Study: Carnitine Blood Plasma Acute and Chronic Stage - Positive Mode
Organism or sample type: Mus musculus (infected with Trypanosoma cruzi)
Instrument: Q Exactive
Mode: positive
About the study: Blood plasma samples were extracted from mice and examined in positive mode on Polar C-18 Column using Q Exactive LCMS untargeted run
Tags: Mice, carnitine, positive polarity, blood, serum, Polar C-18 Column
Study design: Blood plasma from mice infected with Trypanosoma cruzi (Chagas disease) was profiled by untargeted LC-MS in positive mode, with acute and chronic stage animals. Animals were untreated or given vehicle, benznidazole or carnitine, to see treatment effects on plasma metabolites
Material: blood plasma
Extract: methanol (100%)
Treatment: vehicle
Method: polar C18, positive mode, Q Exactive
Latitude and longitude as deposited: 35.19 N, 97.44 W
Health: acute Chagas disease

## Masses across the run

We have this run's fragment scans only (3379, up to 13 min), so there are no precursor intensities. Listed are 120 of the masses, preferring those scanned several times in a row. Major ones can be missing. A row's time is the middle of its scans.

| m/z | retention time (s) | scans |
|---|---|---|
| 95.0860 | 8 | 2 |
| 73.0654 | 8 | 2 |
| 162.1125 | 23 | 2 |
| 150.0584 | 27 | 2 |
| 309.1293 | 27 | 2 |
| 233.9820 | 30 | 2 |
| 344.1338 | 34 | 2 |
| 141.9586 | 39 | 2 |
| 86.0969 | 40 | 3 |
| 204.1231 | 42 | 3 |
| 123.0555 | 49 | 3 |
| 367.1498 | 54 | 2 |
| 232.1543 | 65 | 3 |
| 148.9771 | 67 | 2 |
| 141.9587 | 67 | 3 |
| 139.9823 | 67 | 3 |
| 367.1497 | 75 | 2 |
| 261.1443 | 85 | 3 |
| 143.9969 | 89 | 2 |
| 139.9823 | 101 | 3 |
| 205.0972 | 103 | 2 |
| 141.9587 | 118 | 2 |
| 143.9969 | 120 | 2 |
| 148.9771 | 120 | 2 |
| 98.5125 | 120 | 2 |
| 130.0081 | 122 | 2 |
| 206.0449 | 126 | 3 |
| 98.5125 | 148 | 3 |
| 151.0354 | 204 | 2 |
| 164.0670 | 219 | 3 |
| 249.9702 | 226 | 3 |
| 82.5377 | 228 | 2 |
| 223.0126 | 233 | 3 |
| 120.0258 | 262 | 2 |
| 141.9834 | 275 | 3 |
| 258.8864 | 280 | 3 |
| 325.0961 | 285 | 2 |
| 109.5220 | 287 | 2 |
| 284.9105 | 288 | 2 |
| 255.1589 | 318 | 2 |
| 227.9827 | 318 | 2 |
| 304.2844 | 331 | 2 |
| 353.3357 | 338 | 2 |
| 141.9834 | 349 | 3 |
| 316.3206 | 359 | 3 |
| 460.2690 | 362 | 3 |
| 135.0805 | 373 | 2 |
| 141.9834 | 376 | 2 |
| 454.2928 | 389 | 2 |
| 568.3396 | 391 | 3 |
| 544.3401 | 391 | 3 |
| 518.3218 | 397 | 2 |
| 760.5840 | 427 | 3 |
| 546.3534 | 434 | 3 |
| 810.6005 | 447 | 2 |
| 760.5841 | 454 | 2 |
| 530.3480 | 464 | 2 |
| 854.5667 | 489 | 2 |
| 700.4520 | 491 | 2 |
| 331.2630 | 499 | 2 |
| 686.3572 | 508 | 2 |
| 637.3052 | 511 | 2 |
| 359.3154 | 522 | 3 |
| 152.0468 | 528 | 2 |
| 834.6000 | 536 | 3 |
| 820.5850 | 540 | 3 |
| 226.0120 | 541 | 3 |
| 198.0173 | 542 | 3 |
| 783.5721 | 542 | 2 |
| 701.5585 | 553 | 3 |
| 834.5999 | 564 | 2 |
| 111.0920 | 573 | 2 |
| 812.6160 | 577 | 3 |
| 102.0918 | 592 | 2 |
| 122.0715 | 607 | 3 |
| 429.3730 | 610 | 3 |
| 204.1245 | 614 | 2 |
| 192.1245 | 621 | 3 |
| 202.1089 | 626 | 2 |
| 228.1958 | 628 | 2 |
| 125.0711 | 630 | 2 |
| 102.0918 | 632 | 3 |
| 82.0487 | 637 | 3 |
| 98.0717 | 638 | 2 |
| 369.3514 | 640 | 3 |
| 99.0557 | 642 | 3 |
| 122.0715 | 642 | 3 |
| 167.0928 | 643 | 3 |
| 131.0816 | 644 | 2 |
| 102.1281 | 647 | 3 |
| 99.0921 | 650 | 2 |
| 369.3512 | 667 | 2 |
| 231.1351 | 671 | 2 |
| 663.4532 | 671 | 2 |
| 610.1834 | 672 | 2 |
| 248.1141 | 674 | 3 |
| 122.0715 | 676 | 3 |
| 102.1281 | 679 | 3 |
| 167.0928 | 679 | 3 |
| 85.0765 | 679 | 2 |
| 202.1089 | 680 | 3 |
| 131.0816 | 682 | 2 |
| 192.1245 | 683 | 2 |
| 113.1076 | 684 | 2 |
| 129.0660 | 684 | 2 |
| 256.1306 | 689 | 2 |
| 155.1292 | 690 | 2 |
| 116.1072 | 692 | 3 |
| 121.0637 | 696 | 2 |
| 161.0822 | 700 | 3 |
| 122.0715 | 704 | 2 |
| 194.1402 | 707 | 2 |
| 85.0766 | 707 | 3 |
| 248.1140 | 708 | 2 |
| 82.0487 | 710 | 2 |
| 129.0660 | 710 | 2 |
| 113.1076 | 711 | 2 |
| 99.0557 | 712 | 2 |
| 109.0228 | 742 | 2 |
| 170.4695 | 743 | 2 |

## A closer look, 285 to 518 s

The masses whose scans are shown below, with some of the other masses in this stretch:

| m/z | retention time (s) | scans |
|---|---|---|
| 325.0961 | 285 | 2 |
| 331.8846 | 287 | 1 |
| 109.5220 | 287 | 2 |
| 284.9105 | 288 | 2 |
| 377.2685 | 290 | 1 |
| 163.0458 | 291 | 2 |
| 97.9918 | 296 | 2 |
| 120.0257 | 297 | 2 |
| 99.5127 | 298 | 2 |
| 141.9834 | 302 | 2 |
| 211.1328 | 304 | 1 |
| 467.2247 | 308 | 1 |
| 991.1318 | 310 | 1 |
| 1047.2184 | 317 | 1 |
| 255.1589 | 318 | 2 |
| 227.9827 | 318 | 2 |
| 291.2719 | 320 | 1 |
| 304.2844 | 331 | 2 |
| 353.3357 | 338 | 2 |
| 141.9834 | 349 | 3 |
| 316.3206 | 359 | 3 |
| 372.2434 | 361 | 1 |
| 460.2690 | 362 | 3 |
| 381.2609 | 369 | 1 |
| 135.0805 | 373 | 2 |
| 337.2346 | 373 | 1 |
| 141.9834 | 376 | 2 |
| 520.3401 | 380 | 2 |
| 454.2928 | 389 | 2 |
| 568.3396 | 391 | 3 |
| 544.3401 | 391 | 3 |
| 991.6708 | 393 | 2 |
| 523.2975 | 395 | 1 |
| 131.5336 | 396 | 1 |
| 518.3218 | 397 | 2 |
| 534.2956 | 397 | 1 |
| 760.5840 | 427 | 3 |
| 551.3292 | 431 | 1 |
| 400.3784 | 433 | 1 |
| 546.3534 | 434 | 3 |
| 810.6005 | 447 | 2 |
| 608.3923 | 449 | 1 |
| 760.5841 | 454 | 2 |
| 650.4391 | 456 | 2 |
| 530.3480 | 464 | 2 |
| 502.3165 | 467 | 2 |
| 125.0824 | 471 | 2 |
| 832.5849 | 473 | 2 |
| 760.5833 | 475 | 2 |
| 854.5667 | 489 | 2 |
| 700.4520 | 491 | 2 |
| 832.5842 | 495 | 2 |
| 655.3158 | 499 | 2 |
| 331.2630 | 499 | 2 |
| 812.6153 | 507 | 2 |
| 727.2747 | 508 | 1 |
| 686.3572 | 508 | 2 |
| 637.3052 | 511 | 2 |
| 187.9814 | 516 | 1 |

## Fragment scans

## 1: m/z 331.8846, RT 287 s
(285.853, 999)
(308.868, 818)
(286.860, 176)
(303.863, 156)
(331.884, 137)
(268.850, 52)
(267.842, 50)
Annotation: Reads as inorganic or metal-containing ion. (p = 0.80)

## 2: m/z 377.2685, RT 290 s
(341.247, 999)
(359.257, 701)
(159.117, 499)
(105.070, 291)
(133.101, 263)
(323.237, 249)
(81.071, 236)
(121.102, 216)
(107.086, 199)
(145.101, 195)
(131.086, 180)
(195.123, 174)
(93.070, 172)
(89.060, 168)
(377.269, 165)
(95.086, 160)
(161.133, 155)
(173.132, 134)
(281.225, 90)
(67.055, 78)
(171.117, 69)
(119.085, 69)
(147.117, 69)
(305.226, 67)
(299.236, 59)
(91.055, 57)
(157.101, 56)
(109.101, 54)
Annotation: Ion C23H37O4+, likely [M+H]+ of C23H36O4; structure open. (p = 0.81). Likely class: Steroids and steroid derivatives.
Annotated peaks: 377.269 = C23H37O4+ precursor; 341.247 = C23H33O2+ (2 H2O lost); 323.237 = C23H31O+ (3 H2O lost); 305.226 = C23H29+; 299.236 = C21H31O+ (C2H6O3 lost); 171.117 = C13H15+; 161.133 = C12H17+; 159.117 = C12H15+; 157.101 = C12H13+; 147.117 = C11H15+; 145.101 = C11H13+; 133.101 = C10H13+; 131.086 = C10H11+; 121.102 = C9H13+; 119.085 = C9H11+; 109.101 = C8H13+; 107.086 = C8H11+; 105.070 = C8H9+; 95.086 = C7H11+; 93.070 = C7H9+; 91.055 = C7H7+; 81.071 = C6H9+; 67.055 = C5H7+
Structure candidates for C23H36O4 [M+H]+, most likely first: CC(CC(=O)O)C1CCC2C3CC(O)C4CC(=O)CCC4(C)C3CCC12C (0.12); Nor-3k, 7a-COOH, CC(CC(=O)O)C1CCC2C3C(O)CC4CC(=O)CCC4(C)C3CCC12C (0.04); CC(CC(=O)O)C1CCC2C3C=CC4CC(O)CCC4(C)C3CC(O)C12C (0.04); none of these (0.80)

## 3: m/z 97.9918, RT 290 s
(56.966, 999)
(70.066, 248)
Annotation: Reads as inorganic or metal-containing ion. (p = 0.80)

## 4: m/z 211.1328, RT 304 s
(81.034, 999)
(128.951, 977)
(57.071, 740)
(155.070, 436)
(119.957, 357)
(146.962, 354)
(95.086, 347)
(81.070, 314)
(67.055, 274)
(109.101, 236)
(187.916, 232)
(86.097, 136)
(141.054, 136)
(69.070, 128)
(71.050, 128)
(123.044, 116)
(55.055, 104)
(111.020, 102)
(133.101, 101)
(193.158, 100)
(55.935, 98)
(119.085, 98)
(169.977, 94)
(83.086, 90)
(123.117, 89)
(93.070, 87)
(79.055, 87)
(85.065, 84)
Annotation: Losses from the precursor: C4H8 to 155.070. Fragments with one fitting formula: 133.101 C10H13+, 123.117 C9H15+, 123.044 C7H7O2+, 119.085 C9H11+, 109.101 C8H13+, 95.086 C7H11+, 93.070 C7H9+, 86.097 C5H12N+, 85.065 C5H9O+, 83.086 C6H11+, 81.070 C6H9+, 81.034 C5H5O+, 79.055 C6H7+, 71.050 C4H7O+, 69.070 C5H9+, 67.055 C5H7+, 57.071 C4H9+, 55.055 C4H7+. No formula scored well. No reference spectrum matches.

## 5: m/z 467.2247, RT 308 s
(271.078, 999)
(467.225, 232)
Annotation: Candidate ion formulas, none certain: C22H36NaO9+, score 0.32. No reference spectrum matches.

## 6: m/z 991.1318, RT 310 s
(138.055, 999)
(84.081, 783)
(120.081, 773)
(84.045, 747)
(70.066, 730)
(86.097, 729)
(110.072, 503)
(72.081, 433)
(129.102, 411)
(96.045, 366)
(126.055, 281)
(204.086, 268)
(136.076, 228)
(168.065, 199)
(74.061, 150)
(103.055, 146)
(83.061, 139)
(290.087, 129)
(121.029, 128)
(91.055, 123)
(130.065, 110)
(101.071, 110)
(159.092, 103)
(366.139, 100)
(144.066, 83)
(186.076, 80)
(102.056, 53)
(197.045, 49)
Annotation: Fragments with one fitting formula: 159.092 C10H11N2+, 144.066 C6H10NO3+, 136.076 C8H10NO+, 130.065 C9H8N+, 120.081 C8H10N+, 110.072 C5H8N3+, 103.055 C8H7+, 102.056 C4H8NO2+, 101.071 C4H9N2O+, 96.045 C5H6NO+, 91.055 C7H7+, 86.097 C5H12N+, 84.081 C5H10N+, 84.045 C4H6NO+, 83.061 C4H7N2+, 74.061 C3H8NO+, 72.081 C4H10N+, 70.066 C4H8N+. No formula scored well. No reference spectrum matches.

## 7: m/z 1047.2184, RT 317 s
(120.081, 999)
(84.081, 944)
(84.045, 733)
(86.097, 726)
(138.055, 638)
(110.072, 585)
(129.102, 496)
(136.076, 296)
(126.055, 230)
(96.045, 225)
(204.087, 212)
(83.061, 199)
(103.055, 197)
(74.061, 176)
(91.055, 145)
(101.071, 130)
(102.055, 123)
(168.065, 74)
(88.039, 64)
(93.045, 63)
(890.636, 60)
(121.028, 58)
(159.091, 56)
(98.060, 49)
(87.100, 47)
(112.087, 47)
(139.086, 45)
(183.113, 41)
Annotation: Fragments with one fitting formula: 159.091 C10H11N2+, 126.055 C6H8NO2+, 120.081 C8H10N+, 110.072 C5H8N3+, 103.055 C8H7+, 102.055 C4H8NO2+, 101.071 C4H9N2O+, 96.045 C5H6NO+, 93.045 C5H5N2+, 91.055 C7H7+, 88.039 C3H6NO2+, 86.097 C5H12N+, 84.081 C5H10N+, 84.045 C4H6NO+, 83.061 C4H7N2+, 74.061 C3H8NO+. No formula scored well. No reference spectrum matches.

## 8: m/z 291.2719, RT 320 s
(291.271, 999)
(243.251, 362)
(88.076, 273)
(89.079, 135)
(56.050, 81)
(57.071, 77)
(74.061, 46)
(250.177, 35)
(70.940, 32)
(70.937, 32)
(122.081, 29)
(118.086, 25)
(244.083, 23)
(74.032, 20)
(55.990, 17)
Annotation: Best ion formula, uncertain: C16H36NO3+. What was isolated is the M+1 isotope of that ion.

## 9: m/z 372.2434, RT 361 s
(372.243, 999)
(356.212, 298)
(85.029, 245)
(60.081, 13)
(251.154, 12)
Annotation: Best ion formula, uncertain: C25H30N3+. This scan alone may not settle the call. (p = 0.84).
Annotated peaks: 372.243 = C25H30N3+ precursor; 356.212 = C24H26N3+ (CH4 lost); 60.081 = C3H10N+

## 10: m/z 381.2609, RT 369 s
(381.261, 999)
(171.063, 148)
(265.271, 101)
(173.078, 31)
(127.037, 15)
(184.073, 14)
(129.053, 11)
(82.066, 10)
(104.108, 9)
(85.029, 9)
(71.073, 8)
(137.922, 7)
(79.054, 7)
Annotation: Ion C20H38NaO5+, likely [M+Na]+ of C20H38O5; structure open. Another ion of the same compound would help confirm this. (p = 0.71).
Annotated peaks: 381.261 = C20H38NaO5+ precursor; 171.063 = C6H12NaO4+; 129.053 = C4H10NaO3+; 127.037 = C4H8NaO3+; 85.029 = C4H5O2+; 79.054 = C6H7+

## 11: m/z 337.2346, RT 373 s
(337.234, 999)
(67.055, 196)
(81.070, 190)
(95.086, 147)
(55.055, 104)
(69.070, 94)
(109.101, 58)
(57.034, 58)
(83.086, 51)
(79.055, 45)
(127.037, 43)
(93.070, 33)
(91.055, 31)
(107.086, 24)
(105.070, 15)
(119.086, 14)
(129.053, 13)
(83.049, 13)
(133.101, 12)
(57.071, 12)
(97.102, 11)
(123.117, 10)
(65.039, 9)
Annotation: Best ion formula, uncertain: C18H34NaO4+. (p = 0.53).
Annotated peaks: 337.234 = C18H34NaO4+ precursor; 133.101 = C10H13+; 129.053 = C4H10NaO3+; 127.037 = C4H8NaO3+; 123.117 = C9H15+; 119.086 = C9H11+; 109.101 = C8H13+; 107.086 = C8H11+; 105.070 = C8H9+; 97.102 = C7H13+; 95.086 = C7H11+; 93.070 = C7H9+; 91.055 = C7H7+; 83.086 = C6H11+; 83.049 = C5H7O+; 81.070 = C6H9+; 79.055 = C6H7+; 69.070 = C5H9+; 67.055 = C5H7+; 65.039 = C5H5+; 57.071 = C4H9+; 57.034 = C3H5O+; 55.055 = C4H7+

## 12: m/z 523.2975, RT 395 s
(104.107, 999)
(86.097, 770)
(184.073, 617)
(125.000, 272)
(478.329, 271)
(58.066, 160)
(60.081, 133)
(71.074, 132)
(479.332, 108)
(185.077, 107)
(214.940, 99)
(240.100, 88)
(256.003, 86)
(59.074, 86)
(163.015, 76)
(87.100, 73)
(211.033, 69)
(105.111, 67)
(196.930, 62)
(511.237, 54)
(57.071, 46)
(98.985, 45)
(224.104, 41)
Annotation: Fragments with one fitting formula: 104.107 C5H14NO+, 86.097 C5H12N+, 60.081 C3H10N+, 58.066 C3H8N+. No formula scored well. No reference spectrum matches.

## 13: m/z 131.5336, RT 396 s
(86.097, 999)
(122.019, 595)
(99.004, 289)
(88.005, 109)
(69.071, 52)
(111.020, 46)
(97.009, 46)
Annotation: No formula scored well. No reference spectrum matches.

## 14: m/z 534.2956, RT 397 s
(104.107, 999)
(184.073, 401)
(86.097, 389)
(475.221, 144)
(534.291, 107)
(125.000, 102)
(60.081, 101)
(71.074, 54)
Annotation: A weak lead: LPC 16:0, C24H50NO7P, [M+K]+. (p = 0.56).
Annotated peaks: 534.291 = C24H50KNO7P+ precursor; 475.221 = C21H41KO7P+ (C3H9N lost); 104.107 = C5H14NO+; 86.097 = C5H12N+; 60.081 = C3H10N+

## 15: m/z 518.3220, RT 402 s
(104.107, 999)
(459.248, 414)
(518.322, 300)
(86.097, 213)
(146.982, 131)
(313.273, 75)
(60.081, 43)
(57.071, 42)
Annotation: Elutes with scan 14, and together they fit one molecule, C24H50NO7P, as [M+K]+ there and [M+Na]+ here. C24H50NO7P, seen as [M+Na]+: LPC 16:0. The spectrum gives chain length, not branching or attachment site.
Annotated peaks: 518.322 = C24H50NNaO7P+ precursor; 459.248 = C21H41NaO7P+ (C3H9N lost); 313.273 = C19H37O3+; 146.982 = C2H5NaO4P+; 104.107 = C5H14NO+; 86.097 = C5H12N+; 60.081 = C3H10N+; 57.071 = C4H9+

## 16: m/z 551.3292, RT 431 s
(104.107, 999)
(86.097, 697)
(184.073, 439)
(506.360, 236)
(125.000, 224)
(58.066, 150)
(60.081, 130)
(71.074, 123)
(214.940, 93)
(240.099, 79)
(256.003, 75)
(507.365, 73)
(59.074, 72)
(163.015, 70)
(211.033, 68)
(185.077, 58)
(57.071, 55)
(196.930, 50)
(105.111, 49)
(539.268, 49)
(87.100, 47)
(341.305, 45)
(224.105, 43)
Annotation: Fragments with one fitting formula: 104.107 C5H14NO+, 86.097 C5H12N+, 60.081 C3H10N+, 58.066 C3H8N+, 57.071 C4H9+. No formula scored well. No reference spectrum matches.

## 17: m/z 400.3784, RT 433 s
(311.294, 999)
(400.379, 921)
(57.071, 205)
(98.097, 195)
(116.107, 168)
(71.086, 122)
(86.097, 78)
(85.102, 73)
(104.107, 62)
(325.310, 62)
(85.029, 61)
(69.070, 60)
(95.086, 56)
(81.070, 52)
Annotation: Ion C24H50NO3+, likely [M]+ of C24H50NO3; structure open.

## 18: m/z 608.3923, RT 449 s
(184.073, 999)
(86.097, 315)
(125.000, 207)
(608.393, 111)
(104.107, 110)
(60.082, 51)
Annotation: A weak lead: PC 22:1;O, C30H58NO9P, [M+H]+. (p = 0.80).
Annotated peaks: 608.393 = C30H59NO9P+ precursor; 184.073 = C5H15NO4P+; 125.000 = C2H6O4P+; 104.107 = C5H14NO+; 86.097 = C5H12N+; 60.082 = C3H10N+

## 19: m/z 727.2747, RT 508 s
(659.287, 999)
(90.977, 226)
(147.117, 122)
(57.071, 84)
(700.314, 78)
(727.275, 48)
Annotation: Fragments with one fitting formula: 147.117 C11H15+, 57.071 C4H9+. No formula scored well. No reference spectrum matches.

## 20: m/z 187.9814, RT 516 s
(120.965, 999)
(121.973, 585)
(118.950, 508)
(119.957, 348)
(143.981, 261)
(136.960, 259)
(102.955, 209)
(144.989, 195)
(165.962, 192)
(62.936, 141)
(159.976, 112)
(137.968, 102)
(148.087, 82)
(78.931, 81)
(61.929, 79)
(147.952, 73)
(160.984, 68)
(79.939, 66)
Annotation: Reads as inorganic or metal-containing ion. (p = 0.80)

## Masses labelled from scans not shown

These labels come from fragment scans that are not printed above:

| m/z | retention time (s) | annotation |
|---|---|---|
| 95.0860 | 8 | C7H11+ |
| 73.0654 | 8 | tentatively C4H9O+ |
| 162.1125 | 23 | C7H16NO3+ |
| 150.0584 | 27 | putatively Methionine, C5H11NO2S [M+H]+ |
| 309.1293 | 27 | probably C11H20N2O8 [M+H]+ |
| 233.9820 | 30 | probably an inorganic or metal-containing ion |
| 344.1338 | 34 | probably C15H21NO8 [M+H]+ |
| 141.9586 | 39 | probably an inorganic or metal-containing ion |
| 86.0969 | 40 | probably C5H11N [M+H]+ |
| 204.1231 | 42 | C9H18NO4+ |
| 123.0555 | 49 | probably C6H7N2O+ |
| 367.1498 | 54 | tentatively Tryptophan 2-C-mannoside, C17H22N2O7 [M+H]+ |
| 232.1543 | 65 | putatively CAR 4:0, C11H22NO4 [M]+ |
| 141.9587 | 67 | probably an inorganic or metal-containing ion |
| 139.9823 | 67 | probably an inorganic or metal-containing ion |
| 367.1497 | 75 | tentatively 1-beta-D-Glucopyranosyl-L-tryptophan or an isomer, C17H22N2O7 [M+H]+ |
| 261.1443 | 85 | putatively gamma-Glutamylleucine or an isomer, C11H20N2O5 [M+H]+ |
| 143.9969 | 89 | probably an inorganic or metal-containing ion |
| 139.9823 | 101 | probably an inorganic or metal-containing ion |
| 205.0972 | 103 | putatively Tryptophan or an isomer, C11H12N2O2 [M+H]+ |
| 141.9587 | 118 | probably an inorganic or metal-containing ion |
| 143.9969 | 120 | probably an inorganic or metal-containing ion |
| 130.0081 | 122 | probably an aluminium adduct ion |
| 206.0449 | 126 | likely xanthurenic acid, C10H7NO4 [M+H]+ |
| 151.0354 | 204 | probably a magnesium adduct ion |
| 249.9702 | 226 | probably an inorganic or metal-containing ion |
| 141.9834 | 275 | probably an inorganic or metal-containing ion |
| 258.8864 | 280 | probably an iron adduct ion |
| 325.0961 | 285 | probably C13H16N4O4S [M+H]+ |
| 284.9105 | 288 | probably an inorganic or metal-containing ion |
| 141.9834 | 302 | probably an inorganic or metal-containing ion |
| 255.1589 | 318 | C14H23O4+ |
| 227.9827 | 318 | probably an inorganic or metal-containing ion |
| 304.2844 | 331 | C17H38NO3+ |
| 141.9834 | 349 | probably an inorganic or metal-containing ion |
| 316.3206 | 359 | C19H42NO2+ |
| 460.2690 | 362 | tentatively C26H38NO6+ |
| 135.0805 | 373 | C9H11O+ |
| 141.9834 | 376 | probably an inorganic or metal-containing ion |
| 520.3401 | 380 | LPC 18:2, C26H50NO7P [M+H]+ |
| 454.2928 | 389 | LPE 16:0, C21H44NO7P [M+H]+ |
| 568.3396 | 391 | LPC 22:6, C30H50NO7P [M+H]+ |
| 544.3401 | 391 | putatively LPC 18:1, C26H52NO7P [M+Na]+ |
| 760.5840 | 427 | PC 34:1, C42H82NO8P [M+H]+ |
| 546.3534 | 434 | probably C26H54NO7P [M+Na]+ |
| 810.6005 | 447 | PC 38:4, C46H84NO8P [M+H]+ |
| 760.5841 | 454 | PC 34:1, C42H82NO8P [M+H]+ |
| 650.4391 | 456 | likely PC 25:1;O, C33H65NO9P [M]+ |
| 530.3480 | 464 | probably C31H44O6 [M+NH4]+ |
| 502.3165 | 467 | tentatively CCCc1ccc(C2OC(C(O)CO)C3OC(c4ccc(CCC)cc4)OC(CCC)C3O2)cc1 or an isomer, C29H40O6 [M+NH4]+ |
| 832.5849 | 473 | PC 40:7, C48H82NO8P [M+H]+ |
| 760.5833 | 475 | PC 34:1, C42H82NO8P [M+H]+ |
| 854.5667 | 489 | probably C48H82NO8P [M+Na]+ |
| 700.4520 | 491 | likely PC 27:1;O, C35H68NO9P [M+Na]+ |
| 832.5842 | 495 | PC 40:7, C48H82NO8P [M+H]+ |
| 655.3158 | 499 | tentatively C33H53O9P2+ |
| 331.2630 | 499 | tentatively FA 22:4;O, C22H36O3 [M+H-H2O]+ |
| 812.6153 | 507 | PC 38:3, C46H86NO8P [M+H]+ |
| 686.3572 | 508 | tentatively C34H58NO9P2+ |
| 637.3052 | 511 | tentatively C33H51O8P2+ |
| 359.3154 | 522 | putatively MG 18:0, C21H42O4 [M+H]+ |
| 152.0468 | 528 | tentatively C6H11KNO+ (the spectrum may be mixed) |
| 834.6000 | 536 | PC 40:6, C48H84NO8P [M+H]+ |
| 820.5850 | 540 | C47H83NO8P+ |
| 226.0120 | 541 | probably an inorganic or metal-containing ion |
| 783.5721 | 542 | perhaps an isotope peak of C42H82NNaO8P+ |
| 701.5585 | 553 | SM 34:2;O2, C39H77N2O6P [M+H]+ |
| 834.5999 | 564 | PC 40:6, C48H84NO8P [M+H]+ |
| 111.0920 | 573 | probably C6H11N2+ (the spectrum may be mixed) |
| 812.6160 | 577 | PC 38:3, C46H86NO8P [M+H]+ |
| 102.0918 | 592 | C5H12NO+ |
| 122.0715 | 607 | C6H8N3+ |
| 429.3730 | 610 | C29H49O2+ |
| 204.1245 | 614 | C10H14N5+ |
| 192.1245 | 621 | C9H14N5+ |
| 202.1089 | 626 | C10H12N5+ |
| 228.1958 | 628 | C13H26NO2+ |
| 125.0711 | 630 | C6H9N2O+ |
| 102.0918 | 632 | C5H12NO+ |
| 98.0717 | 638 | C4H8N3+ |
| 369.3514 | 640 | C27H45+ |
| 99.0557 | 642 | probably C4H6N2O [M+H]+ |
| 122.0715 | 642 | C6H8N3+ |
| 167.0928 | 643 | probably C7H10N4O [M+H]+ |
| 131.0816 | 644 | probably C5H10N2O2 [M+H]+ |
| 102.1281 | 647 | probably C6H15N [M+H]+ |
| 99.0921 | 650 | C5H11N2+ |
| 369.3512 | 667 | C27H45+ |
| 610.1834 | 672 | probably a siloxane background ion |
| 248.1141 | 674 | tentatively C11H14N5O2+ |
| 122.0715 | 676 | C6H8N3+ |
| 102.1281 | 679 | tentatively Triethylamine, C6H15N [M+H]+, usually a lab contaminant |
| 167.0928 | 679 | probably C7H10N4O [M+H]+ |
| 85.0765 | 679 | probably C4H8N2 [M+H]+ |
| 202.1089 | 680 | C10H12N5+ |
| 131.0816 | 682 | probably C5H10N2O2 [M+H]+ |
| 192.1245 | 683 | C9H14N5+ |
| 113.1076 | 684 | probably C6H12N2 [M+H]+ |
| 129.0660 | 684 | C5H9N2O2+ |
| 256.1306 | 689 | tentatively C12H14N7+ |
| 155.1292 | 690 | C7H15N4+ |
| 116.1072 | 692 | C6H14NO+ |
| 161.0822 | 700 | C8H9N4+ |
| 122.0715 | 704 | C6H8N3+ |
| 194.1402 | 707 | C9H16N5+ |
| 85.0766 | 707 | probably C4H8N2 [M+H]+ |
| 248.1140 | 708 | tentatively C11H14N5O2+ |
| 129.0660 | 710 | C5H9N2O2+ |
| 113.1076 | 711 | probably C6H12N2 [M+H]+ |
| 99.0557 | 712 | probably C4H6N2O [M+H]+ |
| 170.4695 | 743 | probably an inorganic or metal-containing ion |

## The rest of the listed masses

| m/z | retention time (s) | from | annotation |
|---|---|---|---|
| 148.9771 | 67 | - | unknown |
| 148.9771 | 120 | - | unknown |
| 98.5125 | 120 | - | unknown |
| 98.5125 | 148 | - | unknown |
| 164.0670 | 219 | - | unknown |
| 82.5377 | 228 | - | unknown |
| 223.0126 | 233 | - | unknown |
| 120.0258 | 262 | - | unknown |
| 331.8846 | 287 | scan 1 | probably an inorganic or metal-containing ion |
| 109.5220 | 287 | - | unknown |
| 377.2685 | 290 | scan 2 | probably C23H36O4 [M+H]+ |
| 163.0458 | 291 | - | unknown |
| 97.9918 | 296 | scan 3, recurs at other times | probably an inorganic or metal-containing ion (perhaps background, or a peak's tail) |
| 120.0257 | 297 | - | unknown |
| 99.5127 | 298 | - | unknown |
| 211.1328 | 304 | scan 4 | unknown |
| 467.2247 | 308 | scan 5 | unknown |
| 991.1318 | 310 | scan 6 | unknown |
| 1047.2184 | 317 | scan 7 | unknown |
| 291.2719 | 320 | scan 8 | perhaps an isotope peak of C16H36NO3+ |
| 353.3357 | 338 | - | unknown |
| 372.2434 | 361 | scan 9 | tentatively C25H30N3+ |
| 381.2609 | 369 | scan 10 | probably C20H38O5 [M+Na]+ |
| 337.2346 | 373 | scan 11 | tentatively C18H34NaO4+ |
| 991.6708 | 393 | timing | probably [2M+H]+ of the molecule that gives 518.3218 (putatively LPC 16:0) |
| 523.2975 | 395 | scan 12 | unknown |
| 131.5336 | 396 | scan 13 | unknown |
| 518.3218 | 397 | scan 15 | putatively LPC 16:0, C24H50NO7P [M+Na]+ |
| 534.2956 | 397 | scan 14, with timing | probably [M+K]+ of the molecule that gives 518.3218 (putatively LPC 16:0) |
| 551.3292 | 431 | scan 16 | unknown |
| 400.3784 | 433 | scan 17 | probably C24H50NO3 [M]+ |
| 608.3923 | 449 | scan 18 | tentatively PC 22:1;O, C30H58NO9P [M+H]+ |
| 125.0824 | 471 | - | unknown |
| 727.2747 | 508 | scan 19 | unknown |
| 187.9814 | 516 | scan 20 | probably an inorganic or metal-containing ion |
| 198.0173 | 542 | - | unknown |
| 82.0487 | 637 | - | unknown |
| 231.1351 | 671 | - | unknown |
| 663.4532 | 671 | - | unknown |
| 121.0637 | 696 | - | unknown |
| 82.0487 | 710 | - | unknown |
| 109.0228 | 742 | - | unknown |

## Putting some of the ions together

- At 397 s, 3 masses probably come from one molecule, putatively LPC 16:0 (C24H50NO7P): 518.3218 [M+Na]+, 534.2956 [M+K]+ and 991.6708 [2M+H]+.